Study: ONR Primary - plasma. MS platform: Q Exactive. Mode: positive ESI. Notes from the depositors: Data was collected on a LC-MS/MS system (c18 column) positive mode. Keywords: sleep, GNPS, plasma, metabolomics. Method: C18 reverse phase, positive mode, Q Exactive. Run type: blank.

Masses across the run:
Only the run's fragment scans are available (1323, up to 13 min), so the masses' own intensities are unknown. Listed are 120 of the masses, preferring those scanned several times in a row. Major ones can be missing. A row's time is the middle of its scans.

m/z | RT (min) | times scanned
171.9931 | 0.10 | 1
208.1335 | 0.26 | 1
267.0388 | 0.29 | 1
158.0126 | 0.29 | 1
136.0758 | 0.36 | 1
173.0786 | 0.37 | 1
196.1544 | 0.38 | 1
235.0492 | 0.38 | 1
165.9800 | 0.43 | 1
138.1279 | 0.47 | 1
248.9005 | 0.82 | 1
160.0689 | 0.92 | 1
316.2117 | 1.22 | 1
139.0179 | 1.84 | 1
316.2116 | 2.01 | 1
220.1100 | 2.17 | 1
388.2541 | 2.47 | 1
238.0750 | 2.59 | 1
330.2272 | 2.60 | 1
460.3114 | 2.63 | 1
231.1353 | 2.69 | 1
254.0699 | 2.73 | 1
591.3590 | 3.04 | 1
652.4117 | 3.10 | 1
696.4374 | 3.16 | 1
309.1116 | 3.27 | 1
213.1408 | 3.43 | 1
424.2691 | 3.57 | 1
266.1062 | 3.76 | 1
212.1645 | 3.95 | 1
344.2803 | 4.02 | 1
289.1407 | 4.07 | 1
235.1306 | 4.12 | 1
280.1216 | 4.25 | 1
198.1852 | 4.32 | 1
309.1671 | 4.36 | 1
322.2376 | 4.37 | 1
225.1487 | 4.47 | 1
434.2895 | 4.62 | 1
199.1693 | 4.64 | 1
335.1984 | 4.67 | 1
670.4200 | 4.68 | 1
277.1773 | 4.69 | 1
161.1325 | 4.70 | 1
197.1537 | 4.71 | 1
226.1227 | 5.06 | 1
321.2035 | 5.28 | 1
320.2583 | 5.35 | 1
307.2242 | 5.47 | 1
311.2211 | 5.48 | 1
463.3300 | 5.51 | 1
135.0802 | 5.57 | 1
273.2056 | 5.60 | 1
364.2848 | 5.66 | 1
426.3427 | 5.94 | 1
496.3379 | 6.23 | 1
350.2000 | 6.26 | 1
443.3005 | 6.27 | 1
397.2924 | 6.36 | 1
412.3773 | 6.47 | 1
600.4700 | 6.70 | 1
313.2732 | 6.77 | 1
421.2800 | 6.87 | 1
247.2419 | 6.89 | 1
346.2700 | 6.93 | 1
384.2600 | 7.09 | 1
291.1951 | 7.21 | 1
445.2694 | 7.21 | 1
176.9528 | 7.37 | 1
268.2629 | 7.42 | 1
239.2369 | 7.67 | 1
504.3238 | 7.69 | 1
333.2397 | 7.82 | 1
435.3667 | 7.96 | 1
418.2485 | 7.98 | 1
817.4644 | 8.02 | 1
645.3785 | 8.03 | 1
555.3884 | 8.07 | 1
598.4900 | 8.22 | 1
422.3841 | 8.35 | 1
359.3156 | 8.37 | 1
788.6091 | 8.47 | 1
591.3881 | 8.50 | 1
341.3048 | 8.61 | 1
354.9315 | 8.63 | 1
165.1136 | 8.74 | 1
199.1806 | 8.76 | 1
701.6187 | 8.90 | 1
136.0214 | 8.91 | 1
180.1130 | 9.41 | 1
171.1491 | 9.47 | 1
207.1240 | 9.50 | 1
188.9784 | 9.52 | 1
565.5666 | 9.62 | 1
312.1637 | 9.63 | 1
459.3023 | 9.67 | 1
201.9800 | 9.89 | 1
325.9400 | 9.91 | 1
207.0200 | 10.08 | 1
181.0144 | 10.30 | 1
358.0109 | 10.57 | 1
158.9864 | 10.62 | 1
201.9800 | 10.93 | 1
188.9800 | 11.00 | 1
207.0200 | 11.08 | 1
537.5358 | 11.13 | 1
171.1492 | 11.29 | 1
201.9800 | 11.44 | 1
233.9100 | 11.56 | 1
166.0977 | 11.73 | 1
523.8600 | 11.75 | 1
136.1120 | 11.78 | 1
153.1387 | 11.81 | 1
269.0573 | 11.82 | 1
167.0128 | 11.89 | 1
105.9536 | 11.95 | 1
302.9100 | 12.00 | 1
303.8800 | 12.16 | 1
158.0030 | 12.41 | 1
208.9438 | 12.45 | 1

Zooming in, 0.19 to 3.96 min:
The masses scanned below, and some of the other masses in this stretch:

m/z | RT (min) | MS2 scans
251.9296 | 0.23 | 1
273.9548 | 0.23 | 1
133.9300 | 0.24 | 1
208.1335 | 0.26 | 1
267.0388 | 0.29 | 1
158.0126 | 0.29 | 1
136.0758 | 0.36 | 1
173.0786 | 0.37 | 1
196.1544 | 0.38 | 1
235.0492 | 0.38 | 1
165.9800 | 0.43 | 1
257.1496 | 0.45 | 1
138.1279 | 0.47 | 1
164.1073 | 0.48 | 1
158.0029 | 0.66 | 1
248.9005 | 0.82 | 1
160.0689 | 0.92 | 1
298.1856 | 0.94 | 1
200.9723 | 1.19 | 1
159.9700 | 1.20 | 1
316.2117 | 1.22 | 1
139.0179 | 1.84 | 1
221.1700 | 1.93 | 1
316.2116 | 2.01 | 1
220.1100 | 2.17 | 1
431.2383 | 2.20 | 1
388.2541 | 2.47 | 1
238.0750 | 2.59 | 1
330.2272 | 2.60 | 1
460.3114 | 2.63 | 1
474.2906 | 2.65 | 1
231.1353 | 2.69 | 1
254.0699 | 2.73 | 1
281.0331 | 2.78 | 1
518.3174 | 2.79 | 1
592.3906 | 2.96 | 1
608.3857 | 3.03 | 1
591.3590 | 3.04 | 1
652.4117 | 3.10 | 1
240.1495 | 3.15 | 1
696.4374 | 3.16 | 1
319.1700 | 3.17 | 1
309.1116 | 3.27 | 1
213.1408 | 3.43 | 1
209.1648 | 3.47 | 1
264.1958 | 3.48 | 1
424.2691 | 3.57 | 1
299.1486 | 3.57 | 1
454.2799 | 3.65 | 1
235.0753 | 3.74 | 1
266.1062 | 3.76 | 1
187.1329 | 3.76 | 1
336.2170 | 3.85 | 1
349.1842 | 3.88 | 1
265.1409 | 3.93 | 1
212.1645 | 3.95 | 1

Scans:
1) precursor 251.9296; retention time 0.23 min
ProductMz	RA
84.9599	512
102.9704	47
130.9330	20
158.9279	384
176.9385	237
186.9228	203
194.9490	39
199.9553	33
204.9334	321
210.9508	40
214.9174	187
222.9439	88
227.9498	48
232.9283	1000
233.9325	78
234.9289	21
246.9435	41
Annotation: Reads as inorganic or metal-containing ion. (p = 0.80)

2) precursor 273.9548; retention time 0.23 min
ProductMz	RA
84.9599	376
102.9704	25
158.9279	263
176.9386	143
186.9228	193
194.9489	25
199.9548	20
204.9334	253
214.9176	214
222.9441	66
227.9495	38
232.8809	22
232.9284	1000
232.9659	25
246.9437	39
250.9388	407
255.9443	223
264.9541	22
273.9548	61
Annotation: Reads as inorganic or metal-containing ion. (p = 0.80)

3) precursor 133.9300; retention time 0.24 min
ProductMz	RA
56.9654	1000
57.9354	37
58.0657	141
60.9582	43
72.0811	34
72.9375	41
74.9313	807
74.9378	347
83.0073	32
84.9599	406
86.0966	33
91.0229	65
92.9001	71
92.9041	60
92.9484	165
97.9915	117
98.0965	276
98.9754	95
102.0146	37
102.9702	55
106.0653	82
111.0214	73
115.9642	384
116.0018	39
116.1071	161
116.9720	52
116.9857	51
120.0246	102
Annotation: Reads as inorganic or metal-containing ion. (p = 0.80)

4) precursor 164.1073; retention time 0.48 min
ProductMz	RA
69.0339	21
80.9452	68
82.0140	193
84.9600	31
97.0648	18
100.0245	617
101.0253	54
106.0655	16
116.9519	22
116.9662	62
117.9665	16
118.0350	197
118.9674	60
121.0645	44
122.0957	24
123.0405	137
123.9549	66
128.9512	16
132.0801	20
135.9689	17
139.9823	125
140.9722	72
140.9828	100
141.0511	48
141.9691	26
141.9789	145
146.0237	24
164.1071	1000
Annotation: Best ion formula, uncertain: C10H14NO+. A better scan would help confirm this. Some main peaks are unassigned, so the spectrum may be mixed.

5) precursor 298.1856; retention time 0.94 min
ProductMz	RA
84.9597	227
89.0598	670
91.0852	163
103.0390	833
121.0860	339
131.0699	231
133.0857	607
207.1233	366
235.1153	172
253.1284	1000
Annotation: C12H28NO7+; most likely C12H24O7 as [M+NH4]+. No structure assigned. (p = 0.95).
Possible structures for C12H24O7 [M+NH4]+ (probability): CCOC(=O)COCCOCCOCCOCCO, p=0.48; not listed, p=0.52

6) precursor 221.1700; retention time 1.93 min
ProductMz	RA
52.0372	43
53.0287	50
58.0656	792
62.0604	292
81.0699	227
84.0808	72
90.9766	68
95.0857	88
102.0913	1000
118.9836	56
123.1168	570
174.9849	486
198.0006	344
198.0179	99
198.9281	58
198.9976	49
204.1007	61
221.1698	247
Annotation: By mass alone: 102.0913 C5H12NO+, 62.0604 C2H8NO+, 58.0656 C3H8N+. No confident formula. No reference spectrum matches.

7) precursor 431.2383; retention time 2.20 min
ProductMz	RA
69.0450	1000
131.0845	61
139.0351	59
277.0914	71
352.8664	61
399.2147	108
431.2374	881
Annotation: By mass alone: 69.0450 C3H5N2+. Tentative formulas, best first: C20H35N2O8+ 0.36. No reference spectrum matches.

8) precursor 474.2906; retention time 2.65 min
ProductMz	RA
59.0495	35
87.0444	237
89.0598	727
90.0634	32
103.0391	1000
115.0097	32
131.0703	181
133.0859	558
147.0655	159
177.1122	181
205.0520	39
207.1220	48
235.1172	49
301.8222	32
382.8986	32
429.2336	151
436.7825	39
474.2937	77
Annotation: C20H44NO11+; most likely C20H40O11 as [M+NH4]+. No structure assigned. (p = 0.96).
Possible structures for C20H40O11 [M+NH4]+ (probability): CCOC(=O)COCCOCCOCCOCCOCCOCCOCCOCCO (in silico), p=0.19; not listed, p=0.81

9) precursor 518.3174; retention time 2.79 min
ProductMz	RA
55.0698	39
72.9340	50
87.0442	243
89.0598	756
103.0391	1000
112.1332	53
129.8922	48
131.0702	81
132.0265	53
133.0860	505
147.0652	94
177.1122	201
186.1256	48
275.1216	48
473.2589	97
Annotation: C22H48NO12+; most likely C22H44O12 as [M+NH4]+. No structure assigned. (p = 0.92).
Possible structures for C22H44O12 [M+NH4]+ (probability): CCOC(=O)COCCOCCOCCOCCOCCOCCOCCOCCOCCO (in silico), p=0.20; COC(=O)CCOCCOCCOCCOCCOCCOCCOCCOCCOCCO, p=0.03; not listed, p=0.77

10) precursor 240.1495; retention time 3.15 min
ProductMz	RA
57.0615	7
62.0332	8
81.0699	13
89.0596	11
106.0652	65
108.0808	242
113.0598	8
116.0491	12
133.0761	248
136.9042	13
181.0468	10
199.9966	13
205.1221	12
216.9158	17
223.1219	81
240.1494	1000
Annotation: [M+H]+ of C15H17N3: Ditolylguanidine, Cc1ccccc1N=C(N)Nc1ccccc1C. (p = 0.94). Class: Benzene and substituted derivatives.
Possible structures for C15H17N3 [M+H]+ (probability): Ditolylguanidine, Cc1ccccc1N=C(N)Nc1ccccc1C, p=0.94; not listed, p=0.06

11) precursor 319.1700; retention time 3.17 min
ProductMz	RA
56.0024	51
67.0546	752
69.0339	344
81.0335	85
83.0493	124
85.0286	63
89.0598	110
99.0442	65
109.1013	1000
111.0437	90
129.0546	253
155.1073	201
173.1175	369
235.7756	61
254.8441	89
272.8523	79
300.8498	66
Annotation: By mass alone: 173.1175 C9H17O3+, 129.0546 C6H9O3+, 109.1013 C8H13+, 69.0339 C4H5O+, 67.0546 C5H7+. No confident formula. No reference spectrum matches.

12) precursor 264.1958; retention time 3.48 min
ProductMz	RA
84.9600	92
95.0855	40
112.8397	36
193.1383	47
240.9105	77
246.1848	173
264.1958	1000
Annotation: Mass differences fit H2O to 246.1848. Best ion formula, uncertain: C16H26NO2+.

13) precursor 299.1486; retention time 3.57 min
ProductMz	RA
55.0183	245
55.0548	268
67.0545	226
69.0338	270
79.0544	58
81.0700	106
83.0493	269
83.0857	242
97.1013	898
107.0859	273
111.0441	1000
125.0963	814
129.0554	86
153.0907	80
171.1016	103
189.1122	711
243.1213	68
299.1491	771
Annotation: The ion is C15H23O6+. (p = 0.96)

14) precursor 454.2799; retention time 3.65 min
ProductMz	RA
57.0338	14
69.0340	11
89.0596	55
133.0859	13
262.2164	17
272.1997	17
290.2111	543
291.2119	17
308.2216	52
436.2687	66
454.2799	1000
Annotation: The ion is C24H40NO7+. (p = 0.96)

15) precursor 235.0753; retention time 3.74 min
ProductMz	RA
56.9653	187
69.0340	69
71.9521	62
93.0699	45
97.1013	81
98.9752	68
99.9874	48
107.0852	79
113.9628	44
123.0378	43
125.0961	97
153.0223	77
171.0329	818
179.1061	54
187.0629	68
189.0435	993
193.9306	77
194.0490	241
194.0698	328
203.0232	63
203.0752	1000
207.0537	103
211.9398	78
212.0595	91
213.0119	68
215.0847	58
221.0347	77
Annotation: By mass alone: 97.1013 C7H13+, 69.0340 C4H5O+. No confident formula. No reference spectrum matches.

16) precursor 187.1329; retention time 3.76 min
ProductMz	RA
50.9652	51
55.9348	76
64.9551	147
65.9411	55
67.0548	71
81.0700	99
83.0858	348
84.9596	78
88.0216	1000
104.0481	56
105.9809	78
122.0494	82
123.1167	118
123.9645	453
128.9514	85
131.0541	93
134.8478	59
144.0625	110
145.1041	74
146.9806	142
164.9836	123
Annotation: Mass differences fit CH2O2 + H2O to 123.1167. Best ion formula, uncertain: C10H19O3+. This spectrum alone may not be enough to confirm it. Some main peaks are unassigned, so the spectrum may be mixed.

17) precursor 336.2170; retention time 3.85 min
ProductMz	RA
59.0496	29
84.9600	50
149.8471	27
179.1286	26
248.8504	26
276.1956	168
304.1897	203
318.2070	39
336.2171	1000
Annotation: The ion is C19H30NO4+. (p = 0.99)

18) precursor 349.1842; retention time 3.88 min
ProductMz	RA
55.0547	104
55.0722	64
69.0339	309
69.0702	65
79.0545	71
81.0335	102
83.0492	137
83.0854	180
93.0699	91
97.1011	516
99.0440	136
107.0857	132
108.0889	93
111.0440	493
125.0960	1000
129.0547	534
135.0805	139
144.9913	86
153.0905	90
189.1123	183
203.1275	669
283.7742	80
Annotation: Mass differences fit C6H10O4 to 203.1275. Best ion formula, uncertain: C16H29O8+. (p = 0.51)

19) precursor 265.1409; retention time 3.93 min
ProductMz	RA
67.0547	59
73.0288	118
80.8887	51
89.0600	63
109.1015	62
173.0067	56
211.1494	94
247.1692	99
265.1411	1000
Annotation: The ion is C13H22NaO4+. This ion alone may not settle the call. (p = 0.92)

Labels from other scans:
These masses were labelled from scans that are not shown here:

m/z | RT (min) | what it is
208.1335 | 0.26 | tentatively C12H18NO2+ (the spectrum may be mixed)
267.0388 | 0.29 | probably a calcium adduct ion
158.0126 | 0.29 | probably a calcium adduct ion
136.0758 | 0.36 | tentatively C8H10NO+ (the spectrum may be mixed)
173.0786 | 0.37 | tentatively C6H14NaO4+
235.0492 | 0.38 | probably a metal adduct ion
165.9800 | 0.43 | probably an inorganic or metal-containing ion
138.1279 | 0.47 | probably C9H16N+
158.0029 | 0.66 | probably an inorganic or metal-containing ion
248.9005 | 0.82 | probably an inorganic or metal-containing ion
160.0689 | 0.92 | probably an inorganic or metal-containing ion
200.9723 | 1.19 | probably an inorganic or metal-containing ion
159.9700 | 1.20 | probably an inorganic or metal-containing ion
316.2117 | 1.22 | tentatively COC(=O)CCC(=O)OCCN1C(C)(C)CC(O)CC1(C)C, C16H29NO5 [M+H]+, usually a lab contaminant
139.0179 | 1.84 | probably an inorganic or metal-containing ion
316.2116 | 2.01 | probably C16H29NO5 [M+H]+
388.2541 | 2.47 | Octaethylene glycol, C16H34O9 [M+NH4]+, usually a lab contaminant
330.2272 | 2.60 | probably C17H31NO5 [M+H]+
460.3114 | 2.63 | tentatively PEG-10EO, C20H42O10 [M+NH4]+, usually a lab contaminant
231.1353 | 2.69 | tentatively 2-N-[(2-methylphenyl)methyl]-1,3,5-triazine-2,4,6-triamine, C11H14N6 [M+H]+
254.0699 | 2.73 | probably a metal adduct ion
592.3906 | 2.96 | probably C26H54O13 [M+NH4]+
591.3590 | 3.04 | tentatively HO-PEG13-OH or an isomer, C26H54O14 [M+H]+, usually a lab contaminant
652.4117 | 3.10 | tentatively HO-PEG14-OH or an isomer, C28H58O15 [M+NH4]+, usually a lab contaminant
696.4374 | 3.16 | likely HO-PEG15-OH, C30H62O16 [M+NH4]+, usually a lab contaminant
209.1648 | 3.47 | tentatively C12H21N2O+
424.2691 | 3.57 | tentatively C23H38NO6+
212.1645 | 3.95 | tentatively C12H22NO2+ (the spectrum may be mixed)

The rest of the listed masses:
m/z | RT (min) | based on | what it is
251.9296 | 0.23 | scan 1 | probably an inorganic or metal-containing ion
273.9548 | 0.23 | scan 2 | probably an inorganic or metal-containing ion
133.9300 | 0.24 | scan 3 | probably an inorganic or metal-containing ion
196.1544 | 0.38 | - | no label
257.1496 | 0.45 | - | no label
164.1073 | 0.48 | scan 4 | tentatively C10H14NO+ (the spectrum may be mixed)
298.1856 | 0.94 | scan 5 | probably C12H24O7 [M+NH4]+
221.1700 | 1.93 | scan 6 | no label
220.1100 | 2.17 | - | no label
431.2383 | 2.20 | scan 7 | no label
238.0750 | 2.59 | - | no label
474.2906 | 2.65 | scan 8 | probably C20H40O11 [M+NH4]+
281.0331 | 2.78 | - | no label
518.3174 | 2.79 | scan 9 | probably C22H44O12 [M+NH4]+
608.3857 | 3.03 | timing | probably [M+NH4]+ of the molecule that gives 591.3590 (tentatively HO-PEG13-OH or an isomer), usually a lab contaminant
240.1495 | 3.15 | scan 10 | Ditolylguanidine, C15H17N3 [M+H]+, usually a lab contaminant
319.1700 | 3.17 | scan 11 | no label
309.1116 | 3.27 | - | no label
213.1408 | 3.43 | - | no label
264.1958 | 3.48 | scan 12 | tentatively C16H26NO2+
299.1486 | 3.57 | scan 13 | C15H23O6+
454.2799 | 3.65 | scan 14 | C24H40NO7+
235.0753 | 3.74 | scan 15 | no label
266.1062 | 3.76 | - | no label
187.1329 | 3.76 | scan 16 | tentatively C10H19O3+ (the spectrum may be mixed)
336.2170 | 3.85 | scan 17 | C19H30NO4+
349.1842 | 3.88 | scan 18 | tentatively C16H29O8+
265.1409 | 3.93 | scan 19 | probably C13H22NaO4+

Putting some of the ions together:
- At 3.04 min, 2 masses probably come from one molecule, tentatively HO-PEG13-OH or an isomer (C26H54O14), usually a lab contaminant: 591.3590 [M+H]+ and 608.3857 [M+NH4]+.